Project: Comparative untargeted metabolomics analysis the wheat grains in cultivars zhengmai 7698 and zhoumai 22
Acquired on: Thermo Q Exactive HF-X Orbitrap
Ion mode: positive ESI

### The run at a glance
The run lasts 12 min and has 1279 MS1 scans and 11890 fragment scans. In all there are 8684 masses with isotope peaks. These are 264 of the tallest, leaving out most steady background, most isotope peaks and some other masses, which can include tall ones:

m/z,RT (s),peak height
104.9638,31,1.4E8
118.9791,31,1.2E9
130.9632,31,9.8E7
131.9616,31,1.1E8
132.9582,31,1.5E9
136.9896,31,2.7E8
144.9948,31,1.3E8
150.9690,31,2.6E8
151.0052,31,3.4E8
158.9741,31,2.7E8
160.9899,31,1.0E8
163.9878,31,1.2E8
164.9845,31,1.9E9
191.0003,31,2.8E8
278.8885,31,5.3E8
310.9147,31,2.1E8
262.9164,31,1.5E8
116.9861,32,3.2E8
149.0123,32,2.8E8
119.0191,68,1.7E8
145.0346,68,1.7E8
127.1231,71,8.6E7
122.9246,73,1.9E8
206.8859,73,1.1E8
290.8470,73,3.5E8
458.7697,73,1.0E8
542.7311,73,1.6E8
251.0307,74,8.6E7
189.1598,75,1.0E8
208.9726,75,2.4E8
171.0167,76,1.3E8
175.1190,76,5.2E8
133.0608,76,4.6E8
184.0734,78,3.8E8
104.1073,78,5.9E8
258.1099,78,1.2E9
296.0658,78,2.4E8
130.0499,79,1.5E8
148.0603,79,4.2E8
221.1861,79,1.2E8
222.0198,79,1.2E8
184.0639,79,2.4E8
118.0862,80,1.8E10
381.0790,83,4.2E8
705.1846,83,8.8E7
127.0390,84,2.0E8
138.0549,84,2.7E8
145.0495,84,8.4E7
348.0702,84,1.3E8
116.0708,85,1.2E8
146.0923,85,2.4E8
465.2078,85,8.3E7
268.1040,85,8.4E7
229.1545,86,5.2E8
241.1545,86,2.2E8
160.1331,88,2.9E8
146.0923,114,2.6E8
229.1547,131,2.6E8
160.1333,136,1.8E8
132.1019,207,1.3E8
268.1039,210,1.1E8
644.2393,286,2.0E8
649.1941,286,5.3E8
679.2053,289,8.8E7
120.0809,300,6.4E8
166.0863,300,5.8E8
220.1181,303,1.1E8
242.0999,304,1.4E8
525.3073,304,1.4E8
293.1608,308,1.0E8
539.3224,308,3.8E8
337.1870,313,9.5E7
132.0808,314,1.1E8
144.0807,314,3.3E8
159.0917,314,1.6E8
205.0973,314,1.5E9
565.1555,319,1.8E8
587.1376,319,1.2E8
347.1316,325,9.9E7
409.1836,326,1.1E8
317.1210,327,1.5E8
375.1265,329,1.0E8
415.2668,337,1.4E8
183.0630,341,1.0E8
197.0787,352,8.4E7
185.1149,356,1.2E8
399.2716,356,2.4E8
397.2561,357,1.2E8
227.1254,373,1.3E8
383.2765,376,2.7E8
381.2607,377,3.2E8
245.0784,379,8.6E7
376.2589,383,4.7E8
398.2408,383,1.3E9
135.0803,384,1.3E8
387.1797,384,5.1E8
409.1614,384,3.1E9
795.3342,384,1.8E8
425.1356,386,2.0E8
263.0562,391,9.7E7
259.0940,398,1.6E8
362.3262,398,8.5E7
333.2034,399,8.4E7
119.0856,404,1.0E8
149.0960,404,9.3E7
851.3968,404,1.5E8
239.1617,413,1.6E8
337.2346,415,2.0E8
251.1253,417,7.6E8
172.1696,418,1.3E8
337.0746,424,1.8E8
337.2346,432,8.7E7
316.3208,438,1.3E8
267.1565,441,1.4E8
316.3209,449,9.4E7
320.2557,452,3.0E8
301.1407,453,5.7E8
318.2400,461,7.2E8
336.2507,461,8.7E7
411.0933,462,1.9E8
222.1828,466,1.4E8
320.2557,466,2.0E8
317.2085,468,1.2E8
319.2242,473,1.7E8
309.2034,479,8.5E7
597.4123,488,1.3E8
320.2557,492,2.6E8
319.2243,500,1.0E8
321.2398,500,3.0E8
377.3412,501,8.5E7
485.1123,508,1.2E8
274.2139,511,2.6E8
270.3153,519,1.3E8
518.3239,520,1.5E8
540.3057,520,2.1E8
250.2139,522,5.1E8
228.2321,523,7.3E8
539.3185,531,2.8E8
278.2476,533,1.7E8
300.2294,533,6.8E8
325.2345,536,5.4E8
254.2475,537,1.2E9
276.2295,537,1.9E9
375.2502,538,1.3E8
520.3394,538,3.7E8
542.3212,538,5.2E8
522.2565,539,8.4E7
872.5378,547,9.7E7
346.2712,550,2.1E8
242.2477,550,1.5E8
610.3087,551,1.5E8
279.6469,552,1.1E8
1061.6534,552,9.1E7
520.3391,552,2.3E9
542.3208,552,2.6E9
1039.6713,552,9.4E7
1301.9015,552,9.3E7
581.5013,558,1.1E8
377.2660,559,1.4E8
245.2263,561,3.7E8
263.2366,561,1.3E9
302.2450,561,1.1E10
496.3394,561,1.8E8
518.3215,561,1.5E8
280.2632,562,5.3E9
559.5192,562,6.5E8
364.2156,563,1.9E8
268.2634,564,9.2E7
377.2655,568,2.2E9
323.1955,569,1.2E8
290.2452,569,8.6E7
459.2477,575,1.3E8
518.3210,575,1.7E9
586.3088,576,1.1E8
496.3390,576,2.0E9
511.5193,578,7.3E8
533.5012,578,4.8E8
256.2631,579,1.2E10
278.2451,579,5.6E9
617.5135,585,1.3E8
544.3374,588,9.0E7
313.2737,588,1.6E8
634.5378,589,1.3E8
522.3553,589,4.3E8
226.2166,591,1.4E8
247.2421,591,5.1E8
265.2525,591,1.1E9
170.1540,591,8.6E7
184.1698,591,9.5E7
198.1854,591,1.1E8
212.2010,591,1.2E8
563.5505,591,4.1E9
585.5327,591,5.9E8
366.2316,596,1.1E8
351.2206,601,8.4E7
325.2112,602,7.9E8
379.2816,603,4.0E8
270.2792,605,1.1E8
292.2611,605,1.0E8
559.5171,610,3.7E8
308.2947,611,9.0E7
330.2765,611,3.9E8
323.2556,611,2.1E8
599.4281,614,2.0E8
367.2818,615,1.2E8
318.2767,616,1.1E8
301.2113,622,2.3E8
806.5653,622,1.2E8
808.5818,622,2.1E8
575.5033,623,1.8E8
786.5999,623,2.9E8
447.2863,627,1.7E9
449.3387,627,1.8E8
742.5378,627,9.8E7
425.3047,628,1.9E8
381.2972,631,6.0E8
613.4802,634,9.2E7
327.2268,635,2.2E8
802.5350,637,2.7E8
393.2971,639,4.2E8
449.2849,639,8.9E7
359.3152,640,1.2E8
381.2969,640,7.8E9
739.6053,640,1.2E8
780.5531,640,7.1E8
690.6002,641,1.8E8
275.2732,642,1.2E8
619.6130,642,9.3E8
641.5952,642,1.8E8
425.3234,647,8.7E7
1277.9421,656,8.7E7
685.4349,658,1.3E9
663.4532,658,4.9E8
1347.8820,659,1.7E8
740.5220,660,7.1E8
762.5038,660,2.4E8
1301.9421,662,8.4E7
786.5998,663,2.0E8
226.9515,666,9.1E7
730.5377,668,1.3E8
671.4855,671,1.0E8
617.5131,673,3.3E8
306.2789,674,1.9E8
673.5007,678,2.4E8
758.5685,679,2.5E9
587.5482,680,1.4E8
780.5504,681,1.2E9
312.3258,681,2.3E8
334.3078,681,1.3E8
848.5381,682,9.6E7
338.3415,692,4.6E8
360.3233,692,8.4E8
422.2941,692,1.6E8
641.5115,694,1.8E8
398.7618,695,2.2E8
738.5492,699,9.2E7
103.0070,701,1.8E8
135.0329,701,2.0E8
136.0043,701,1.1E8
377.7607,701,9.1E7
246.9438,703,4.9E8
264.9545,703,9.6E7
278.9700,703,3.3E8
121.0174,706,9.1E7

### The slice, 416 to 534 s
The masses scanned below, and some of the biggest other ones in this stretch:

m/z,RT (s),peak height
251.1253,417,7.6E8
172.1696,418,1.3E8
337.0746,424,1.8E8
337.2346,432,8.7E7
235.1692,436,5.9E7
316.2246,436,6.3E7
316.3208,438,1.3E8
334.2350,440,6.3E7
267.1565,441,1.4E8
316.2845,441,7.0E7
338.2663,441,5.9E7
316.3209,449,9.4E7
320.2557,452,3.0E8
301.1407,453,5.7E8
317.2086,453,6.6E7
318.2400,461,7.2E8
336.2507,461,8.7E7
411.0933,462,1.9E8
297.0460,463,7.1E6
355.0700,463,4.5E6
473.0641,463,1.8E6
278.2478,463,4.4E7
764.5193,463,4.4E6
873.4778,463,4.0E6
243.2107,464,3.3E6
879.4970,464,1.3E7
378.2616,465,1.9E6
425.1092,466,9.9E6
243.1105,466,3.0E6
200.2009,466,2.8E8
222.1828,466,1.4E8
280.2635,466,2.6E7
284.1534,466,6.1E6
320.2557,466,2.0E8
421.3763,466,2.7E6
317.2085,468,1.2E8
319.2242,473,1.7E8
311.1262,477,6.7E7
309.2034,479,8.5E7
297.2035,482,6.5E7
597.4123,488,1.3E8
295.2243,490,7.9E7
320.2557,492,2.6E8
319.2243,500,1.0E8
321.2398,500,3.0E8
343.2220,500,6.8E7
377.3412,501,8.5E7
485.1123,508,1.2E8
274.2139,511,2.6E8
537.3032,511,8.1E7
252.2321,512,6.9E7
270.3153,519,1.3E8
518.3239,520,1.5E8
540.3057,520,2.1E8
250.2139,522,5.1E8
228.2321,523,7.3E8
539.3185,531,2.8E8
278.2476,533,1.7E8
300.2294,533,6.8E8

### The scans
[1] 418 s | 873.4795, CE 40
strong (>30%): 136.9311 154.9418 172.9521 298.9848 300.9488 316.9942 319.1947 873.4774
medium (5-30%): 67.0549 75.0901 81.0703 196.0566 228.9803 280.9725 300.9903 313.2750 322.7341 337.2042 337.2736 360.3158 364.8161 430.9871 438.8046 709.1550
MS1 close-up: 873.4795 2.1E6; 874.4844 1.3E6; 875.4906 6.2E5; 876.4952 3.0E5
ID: By mass alone: 81.0703 C6H9+, 67.0549 C5H7+.

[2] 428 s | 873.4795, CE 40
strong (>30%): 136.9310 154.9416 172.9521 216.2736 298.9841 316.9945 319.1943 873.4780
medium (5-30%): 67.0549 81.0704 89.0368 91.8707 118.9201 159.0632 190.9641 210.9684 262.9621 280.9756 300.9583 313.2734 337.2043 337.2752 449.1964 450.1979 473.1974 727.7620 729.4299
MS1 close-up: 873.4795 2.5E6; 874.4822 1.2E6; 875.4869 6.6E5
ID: By mass alone: 81.0704 C6H9+, 67.0549 C5H7+.

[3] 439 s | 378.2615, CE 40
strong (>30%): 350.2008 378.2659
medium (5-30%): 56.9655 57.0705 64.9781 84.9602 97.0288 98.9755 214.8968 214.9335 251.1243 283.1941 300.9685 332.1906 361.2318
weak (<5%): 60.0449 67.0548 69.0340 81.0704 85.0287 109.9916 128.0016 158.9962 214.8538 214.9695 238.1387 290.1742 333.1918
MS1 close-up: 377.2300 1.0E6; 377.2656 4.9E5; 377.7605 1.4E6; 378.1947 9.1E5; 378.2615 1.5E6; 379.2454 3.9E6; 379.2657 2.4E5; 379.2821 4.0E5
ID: By mass alone: 97.0288 C5H5O2+, 85.0287 C4H5O2+, 81.0704 C6H9+, 69.0340 C4H5O+, 67.0548 C5H7+, 60.0449 C2H6NO+, 57.0705 C4H9+. The spectrum may be mixed.

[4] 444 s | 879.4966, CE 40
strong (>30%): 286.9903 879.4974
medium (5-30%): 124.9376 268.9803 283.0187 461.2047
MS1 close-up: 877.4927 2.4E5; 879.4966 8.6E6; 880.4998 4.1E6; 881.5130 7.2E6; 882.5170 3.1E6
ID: A weak lead: PI 36:5, C45H77O13P, [M+Na]+. A better scan would help confirm this. Estimated probability 0.68.
Peak assignments: 879.4974 C45H77NaO13P+ (precursor) | 283.0187 C6H13NaO9P+

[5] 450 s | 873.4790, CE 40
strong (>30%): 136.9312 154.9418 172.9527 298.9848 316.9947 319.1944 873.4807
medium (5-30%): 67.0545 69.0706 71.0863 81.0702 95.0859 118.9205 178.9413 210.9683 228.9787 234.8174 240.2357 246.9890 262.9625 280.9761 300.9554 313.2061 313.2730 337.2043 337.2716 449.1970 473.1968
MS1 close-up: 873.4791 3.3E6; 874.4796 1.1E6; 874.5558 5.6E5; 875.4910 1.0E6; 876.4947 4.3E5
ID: By mass alone: 95.0859 C7H11+, 81.0702 C6H9+, 71.0863 C5H11+, 69.0706 C5H9+, 67.0545 C5H7+.

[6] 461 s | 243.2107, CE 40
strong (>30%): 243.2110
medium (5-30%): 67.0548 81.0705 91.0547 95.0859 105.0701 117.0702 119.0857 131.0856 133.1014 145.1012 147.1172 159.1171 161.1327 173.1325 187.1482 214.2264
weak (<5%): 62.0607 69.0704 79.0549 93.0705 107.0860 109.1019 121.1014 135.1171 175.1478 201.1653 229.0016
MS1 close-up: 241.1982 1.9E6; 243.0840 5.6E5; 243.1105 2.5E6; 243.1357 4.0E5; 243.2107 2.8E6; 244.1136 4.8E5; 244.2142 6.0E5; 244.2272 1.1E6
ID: Composition C18H27+; not identified further. Estimated probability 1.00.
Candidates for C18H28O [M+H-H2O]+, with the chance of each: 0.04 CCC=CCC=CCC=CC=CC(O)CC=CCC (in silico) | 0.03 CCC=CCC=CC=CC(O)CC=CCC=CCC (in silico) | 0.03 CCC=CCC=CCC=CCC=CC=CC(O)CC (in silico) | 0.90 none of these
Peak assignments: 243.2110 C18H27+ (precursor) | 201.1653 C15H21+ | 187.1482 C14H19+ | 175.1478 C13H19+ | 173.1325 C13H17+ | 161.1327 C12H17+ | 159.1171 C12H15+ | 147.1172 C11H15+ | 145.1012 C11H13+ | 135.1171 C10H15+ | 133.1014 C10H13+ | 131.0856 C10H11+ | 121.1014 C9H13+ | 119.0857 C9H11+ | 117.0702 C9H9+ | 109.1019 C8H13+ | 107.0860 C8H11+ | 105.0701 C8H9+ | 95.0859 C7H11+ | 93.0705 C7H9+ | 91.0547 C7H7+ | 81.0705 C6H9+ | 79.0549 C6H7+ | 69.0704 C5H9+ | 67.0548 C5H7+

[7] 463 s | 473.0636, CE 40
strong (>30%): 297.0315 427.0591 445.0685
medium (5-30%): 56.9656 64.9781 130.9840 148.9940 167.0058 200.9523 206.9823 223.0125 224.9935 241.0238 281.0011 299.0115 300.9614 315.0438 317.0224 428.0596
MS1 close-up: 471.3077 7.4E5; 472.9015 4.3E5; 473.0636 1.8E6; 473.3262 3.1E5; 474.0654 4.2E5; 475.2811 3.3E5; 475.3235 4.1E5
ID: Losses from the precursor: CO to 445.0685, CH2O2 to 427.0591, C6H8O6 to 297.0315.

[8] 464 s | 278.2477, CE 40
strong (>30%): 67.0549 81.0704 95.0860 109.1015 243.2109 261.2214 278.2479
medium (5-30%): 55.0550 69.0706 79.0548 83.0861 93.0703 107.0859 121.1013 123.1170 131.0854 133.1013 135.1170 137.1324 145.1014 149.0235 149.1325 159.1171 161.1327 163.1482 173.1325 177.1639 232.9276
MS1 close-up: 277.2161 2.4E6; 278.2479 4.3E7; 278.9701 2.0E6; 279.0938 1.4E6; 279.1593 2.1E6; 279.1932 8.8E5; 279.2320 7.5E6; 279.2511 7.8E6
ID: Composition C18H32NO+; not identified further. Estimated probability 0.98. Likely class: Fatty Acyls.
Peak assignments: 278.2479 C18H32NO+ (precursor) | 261.2214 C18H29O+ | 243.2109 C18H27+ | 177.1639 C13H21+ | 163.1482 C12H19+ | 161.1327 C12H17+ | 149.1325 C11H17+ | 145.1014 C11H13+ | 137.1324 C10H17+ | 135.1170 C10H15+ | 133.1013 C10H13+ | 131.0854 C10H11+ | 123.1170 C9H15+ | 121.1013 C9H13+ | 109.1015 C8H13+ | 107.0859 C8H11+ | 95.0860 C7H11+ | 93.0703 C7H9+ | 83.0861 C6H11+ | 81.0704 C6H9+ | 79.0548 C6H7+ | 69.0706 C5H9+ | 67.0549 C5H7+ | 55.0550 C4H7+

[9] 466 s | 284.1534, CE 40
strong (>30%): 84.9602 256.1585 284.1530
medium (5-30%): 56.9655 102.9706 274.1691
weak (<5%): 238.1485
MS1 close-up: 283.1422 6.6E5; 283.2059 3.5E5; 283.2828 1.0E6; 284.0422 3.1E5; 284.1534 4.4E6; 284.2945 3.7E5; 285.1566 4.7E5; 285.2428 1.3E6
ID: Likely calcium adduct ion: CaC13H26NO3+. Estimated probability 0.69.

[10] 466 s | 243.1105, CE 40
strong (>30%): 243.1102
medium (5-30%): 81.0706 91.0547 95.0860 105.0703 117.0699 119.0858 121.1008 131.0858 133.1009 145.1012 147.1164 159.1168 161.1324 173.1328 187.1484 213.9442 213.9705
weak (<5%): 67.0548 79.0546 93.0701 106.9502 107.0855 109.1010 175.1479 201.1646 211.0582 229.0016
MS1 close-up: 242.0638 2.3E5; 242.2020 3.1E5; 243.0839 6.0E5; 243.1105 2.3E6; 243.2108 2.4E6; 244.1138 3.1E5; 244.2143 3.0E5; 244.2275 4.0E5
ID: [M+Na]+ of C12H16N2O2; best candidate, uncertain: O=c1cccc2n1CC1CC2CN(CO)C1. This ion alone may not settle the call. Estimated probability 0.61. The spectrum may be mixed.
Peak assignments: 243.1102 C12H16N2NaO2+ (precursor) | 159.1168 C12H15+ | 147.1164 C11H15+ | 145.1012 C11H13+ | 133.1009 C10H13+ | 131.0858 C10H11+ | 121.1008 C9H13+ | 119.0858 C9H11+ | 117.0699 C9H9+ | 109.1010 C8H13+ | 107.0855 C8H11+ | 105.0703 C8H9+ | 95.0860 C7H11+ | 93.0701 C7H9+ | 91.0547 C7H7+ | 81.0706 C6H9+ | 79.0546 C6H7+ | 67.0548 C5H7+

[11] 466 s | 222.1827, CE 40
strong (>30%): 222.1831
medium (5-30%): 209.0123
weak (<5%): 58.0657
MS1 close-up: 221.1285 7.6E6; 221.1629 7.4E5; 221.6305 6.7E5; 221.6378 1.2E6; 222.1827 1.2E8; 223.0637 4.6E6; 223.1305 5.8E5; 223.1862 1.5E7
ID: Composition C12H25NNaO+; not identified further. This ion alone may not settle the call.

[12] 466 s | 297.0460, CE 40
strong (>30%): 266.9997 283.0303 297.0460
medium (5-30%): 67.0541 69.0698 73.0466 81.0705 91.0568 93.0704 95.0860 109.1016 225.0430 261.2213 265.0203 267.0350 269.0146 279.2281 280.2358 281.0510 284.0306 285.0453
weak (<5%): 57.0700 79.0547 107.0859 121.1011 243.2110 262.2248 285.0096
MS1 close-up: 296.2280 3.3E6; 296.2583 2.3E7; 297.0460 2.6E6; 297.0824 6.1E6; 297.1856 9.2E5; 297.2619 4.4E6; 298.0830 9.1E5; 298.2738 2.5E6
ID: Ranked ion formulas (unconfirmed): C13H14ClN2O2S+, score 0.75; C10H17O6S2+, score 0.18. The first would be C13H13ClN2O2S as [M+H]+. If C13H14ClN2O2S+: assigned product ions: 283.0303 C12H12ClN2O2S+, 269.0146 C11H10ClN2O2S+, 267.0350 C12H12ClN2OS+, 266.9997 C11H8ClN2O2S+, 265.0203 C12H10ClN2OS+, 225.0430 C10H10ClN2O2+, 121.1011 C9H13+, 107.0859 C8H11+, 95.0860 C7H11+, 93.0704 C7H9+, 81.0705 C6H9+, 79.0547 C6H7+, 69.0698 C5H9+, 67.0541 C5H7+, 57.0700 C4H9+. The spectrum may be mixed.

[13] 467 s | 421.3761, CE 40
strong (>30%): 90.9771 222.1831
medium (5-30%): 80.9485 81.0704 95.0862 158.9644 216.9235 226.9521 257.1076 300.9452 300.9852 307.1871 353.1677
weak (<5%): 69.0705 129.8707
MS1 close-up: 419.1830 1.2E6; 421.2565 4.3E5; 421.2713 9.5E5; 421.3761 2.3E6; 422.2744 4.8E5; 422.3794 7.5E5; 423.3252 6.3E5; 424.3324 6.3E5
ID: Appears at about the same time as scan 11, and together they fit one molecule, C12H25NO, as [M+Na]+ there and [2M+Na]+ here. The ion is then C24H50N2NaO2+.

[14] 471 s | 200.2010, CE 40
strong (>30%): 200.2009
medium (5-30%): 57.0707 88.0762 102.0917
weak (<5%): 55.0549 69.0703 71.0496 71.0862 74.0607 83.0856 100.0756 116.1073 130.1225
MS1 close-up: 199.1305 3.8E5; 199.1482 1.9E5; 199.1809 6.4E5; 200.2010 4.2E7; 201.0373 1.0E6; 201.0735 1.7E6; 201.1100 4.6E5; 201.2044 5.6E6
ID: Comes out with scan 11, and the two masses fit one molecule, C12H25NO, as [M+Na]+ there and [M+H]+ here. [M+H]+ of C12H25NO; probably Dodecanamide, CCCCCCCCCCCC(N)=O or a near isomer. Estimated probability 0.76. Likely class: Fatty Acyls.
Peak assignments: 200.2009 C12H26NO+ (precursor) | 130.1225 C7H16NO+ | 116.1073 C6H14NO+ | 102.0917 C5H12NO+ | 100.0756 C5H10NO+ | 88.0762 C4H10NO+ | 83.0856 C6H11+ | 74.0607 C3H8NO+ | 71.0862 C5H11+ | 71.0496 C4H7O+ | 69.0703 C5H9+ | 57.0707 C4H9+ | 55.0549 C4H7+

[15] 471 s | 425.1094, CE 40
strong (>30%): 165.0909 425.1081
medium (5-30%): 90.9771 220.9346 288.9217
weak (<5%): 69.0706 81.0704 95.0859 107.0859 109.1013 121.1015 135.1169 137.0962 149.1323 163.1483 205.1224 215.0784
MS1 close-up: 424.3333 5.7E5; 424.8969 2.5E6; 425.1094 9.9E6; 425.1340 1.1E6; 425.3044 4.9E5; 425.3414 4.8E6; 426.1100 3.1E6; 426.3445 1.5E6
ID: By mass alone: 163.1483 C12H19+, 121.1015 C9H13+, 109.1013 C8H13+, 107.0859 C8H11+, 95.0859 C7H11+, 81.0704 C6H9+.

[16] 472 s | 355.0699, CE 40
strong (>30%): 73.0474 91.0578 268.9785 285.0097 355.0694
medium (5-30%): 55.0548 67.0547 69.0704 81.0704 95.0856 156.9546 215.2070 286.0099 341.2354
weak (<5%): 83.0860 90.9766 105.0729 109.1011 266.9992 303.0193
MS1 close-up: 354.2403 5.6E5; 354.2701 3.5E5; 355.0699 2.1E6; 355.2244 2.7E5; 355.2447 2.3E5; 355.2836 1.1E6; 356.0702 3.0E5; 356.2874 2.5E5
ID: Likely metal adduct ion. Estimated probability 0.97.

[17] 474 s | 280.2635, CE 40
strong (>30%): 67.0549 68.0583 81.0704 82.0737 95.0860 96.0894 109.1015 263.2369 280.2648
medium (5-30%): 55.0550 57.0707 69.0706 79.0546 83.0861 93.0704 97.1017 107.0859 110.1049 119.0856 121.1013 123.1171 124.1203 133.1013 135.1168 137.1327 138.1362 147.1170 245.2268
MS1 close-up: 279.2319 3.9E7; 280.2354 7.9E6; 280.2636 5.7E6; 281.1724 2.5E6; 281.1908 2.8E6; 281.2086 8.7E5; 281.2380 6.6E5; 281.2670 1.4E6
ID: Composition C18H34NO+; not identified further. Estimated probability 0.95.
Peak assignments: 280.2648 C18H34NO+ (precursor) | 263.2369 C18H31O+ | 245.2268 C18H29+ | 147.1170 C11H15+ | 137.1327 C10H17+ | 135.1168 C10H15+ | 133.1013 C10H13+ | 123.1171 C9H15+ | 121.1013 C9H13+ | 119.0856 C9H11+ | 109.1015 C8H13+ | 107.0859 C8H11+ | 97.1017 C7H13+ | 95.0860 C7H11+ | 93.0704 C7H9+ | 83.0861 C6H11+ | 81.0704 C6H9+ | 79.0546 C6H7+ | 69.0706 C5H9+ | 67.0549 C5H7+ | 57.0707 C4H9+ | 55.0550 C4H7+

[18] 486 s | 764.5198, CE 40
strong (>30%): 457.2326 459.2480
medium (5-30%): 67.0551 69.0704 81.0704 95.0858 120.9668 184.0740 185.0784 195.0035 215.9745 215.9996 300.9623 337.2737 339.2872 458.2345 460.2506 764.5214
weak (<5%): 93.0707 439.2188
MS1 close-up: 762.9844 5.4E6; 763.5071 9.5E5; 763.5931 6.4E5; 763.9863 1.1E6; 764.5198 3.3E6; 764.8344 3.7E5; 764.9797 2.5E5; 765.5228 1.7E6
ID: By mass alone: 95.0858 C7H11+, 81.0704 C6H9+, 69.0704 C5H9+, 67.0551 C5H7+.

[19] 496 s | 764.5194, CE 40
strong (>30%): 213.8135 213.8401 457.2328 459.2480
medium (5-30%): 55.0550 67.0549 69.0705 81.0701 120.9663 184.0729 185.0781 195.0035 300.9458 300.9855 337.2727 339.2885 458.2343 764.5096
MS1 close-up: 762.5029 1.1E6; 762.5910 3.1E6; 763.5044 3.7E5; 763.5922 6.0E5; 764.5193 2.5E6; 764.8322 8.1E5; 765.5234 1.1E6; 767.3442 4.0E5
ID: By mass alone: 81.0701 C6H9+, 69.0705 C5H9+, 67.0549 C5H7+, 55.0550 C4H7+.

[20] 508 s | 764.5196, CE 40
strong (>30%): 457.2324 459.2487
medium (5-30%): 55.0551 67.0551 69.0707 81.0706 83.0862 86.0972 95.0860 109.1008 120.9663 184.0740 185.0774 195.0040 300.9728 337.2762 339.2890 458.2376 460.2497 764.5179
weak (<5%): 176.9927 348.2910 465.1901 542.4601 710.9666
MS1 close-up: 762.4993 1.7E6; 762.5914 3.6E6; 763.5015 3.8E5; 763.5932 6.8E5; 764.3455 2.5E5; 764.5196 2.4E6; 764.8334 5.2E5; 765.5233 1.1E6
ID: By mass alone: 109.1008 C8H13+, 95.0860 C7H11+, 86.0972 C5H12N+, 83.0862 C6H11+, 81.0706 C6H9+, 69.0707 C5H9+, 67.0551 C5H7+, 55.0551 C4H7+.

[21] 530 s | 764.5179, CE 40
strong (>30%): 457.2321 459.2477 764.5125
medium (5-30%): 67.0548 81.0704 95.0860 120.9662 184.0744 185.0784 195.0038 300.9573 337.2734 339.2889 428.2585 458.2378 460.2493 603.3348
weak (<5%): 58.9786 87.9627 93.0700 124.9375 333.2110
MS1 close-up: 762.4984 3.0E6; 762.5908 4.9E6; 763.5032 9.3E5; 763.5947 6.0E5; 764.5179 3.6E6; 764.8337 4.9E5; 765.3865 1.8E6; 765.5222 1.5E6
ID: By mass alone: 95.0860 C7H11+, 81.0704 C6H9+, 67.0548 C5H7+.

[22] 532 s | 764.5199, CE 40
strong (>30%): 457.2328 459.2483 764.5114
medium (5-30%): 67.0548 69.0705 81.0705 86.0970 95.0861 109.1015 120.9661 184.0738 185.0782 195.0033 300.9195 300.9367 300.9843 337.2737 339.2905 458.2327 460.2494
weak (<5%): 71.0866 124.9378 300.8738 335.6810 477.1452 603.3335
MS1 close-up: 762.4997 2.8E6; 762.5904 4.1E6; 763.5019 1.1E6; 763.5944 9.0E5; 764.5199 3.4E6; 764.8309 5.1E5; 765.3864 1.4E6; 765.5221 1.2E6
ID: Tentative composition C41H76NNaO8P+. The call may need more than this one scan. Estimated probability 0.79.
Peak assignments: 459.2483 C21H41NaO7P+ | 458.2327 C22H37NO7P+ | 457.2328 C21H39NaO7P+ | 339.2905 C21H39O3+ | 195.0033 C3H9NaO6P+ | 185.0782 C7H14NaO4+ | 109.1015 C8H13+ | 95.0861 C7H11+ | 86.0970 C5H12N+ | 81.0705 C6H9+ | 71.0866 C5H11+ | 69.0705 C5H9+ | 67.0548 C5H7+

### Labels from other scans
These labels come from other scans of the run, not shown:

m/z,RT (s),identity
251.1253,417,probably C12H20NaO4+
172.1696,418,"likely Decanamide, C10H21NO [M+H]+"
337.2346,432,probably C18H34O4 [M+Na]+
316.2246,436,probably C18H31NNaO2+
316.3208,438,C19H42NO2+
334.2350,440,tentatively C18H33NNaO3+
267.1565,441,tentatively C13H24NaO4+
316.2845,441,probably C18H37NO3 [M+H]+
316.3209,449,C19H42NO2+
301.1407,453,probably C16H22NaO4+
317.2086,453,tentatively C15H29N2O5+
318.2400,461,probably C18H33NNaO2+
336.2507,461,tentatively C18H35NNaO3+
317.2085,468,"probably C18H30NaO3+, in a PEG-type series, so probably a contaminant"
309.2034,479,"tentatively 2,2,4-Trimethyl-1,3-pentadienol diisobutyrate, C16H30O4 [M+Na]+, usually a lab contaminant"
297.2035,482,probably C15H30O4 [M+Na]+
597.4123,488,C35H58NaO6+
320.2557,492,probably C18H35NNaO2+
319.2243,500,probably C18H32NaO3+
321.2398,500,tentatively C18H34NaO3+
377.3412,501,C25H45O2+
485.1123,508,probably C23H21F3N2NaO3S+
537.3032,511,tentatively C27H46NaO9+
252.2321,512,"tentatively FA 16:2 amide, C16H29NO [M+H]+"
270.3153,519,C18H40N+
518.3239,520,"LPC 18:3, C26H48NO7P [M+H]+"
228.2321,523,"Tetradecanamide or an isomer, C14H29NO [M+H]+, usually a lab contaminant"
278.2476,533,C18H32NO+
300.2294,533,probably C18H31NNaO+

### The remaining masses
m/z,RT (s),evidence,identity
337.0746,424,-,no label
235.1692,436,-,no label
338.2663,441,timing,probably [M+Na]+ of the molecule that gives 316.2845 (C18H37NO3)
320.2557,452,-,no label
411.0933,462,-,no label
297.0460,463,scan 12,no label
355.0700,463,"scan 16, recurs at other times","probably a metal adduct ion (perhaps background, or a peak's tail)"
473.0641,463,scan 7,no label
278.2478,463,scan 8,C18H32NO+
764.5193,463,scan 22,tentatively C41H76NNaO8P+
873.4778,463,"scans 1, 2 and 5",no label
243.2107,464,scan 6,C18H27+
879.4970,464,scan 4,"tentatively PI 36:5, C45H77O13P [M+Na]+"
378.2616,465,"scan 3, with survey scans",probably an isotope peak of 377.7605
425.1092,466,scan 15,no label
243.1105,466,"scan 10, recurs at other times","tentatively O=c1cccc2n1CC1CC2CN(CO)C1, C12H16N2O2 [M+Na]+ (the spectrum may be mixed) (perhaps background, or a peak's tail)"
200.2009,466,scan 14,"likely Dodecanamide or an isomer, C12H25NO [M+H]+, usually a lab contaminant"
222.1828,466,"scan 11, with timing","probably [M+Na]+ of the molecule that gives 200.2009 (likely Dodecanamide or an isomer), usually a lab contaminant"
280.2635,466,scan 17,C18H34NO+
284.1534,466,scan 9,probably a calcium adduct ion
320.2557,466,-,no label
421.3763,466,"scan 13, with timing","probably [2M+Na]+ of the molecule that gives 200.2009 (likely Dodecanamide or an isomer), usually a lab contaminant"
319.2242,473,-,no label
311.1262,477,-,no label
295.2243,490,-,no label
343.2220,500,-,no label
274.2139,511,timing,probably [M+Na]+ of the molecule that gives 252.2321 (tentatively FA 16:2 amide)
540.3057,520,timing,probably [M+Na]+ of the molecule that gives 518.3239 (LPC 18:3)
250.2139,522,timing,"probably [M+Na]+ of the molecule that gives 228.2321 (Tetradecanamide or an isomer), usually a lab contaminant"
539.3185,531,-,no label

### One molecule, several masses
- At 441 s, 2 masses probably come from one molecule, C18H37NO3: 316.2845 [M+H]+ and 338.2663 [M+Na]+.
- At 466 s, 3 masses probably come from one molecule, likely Dodecanamide or an isomer (C12H25NO), usually a lab contaminant: 200.2009 [M+H]+, 222.1828 [M+Na]+ and 421.3763 [2M+Na]+.
- At 512 s, 2 masses probably come from one molecule, tentatively FA 16:2 amide (C16H29NO): 252.2321 [M+H]+ and 274.2139 [M+Na]+.
- At 520 s, 2 masses probably come from one molecule, LPC 18:3 (C26H48NO7P): 518.3239 [M+H]+ and 540.3057 [M+Na]+.
- At 523 s, 2 masses probably come from one molecule, Tetradecanamide or an isomer (C14H29NO), usually a lab contaminant: 228.2321 [M+H]+ and 250.2139 [M+Na]+.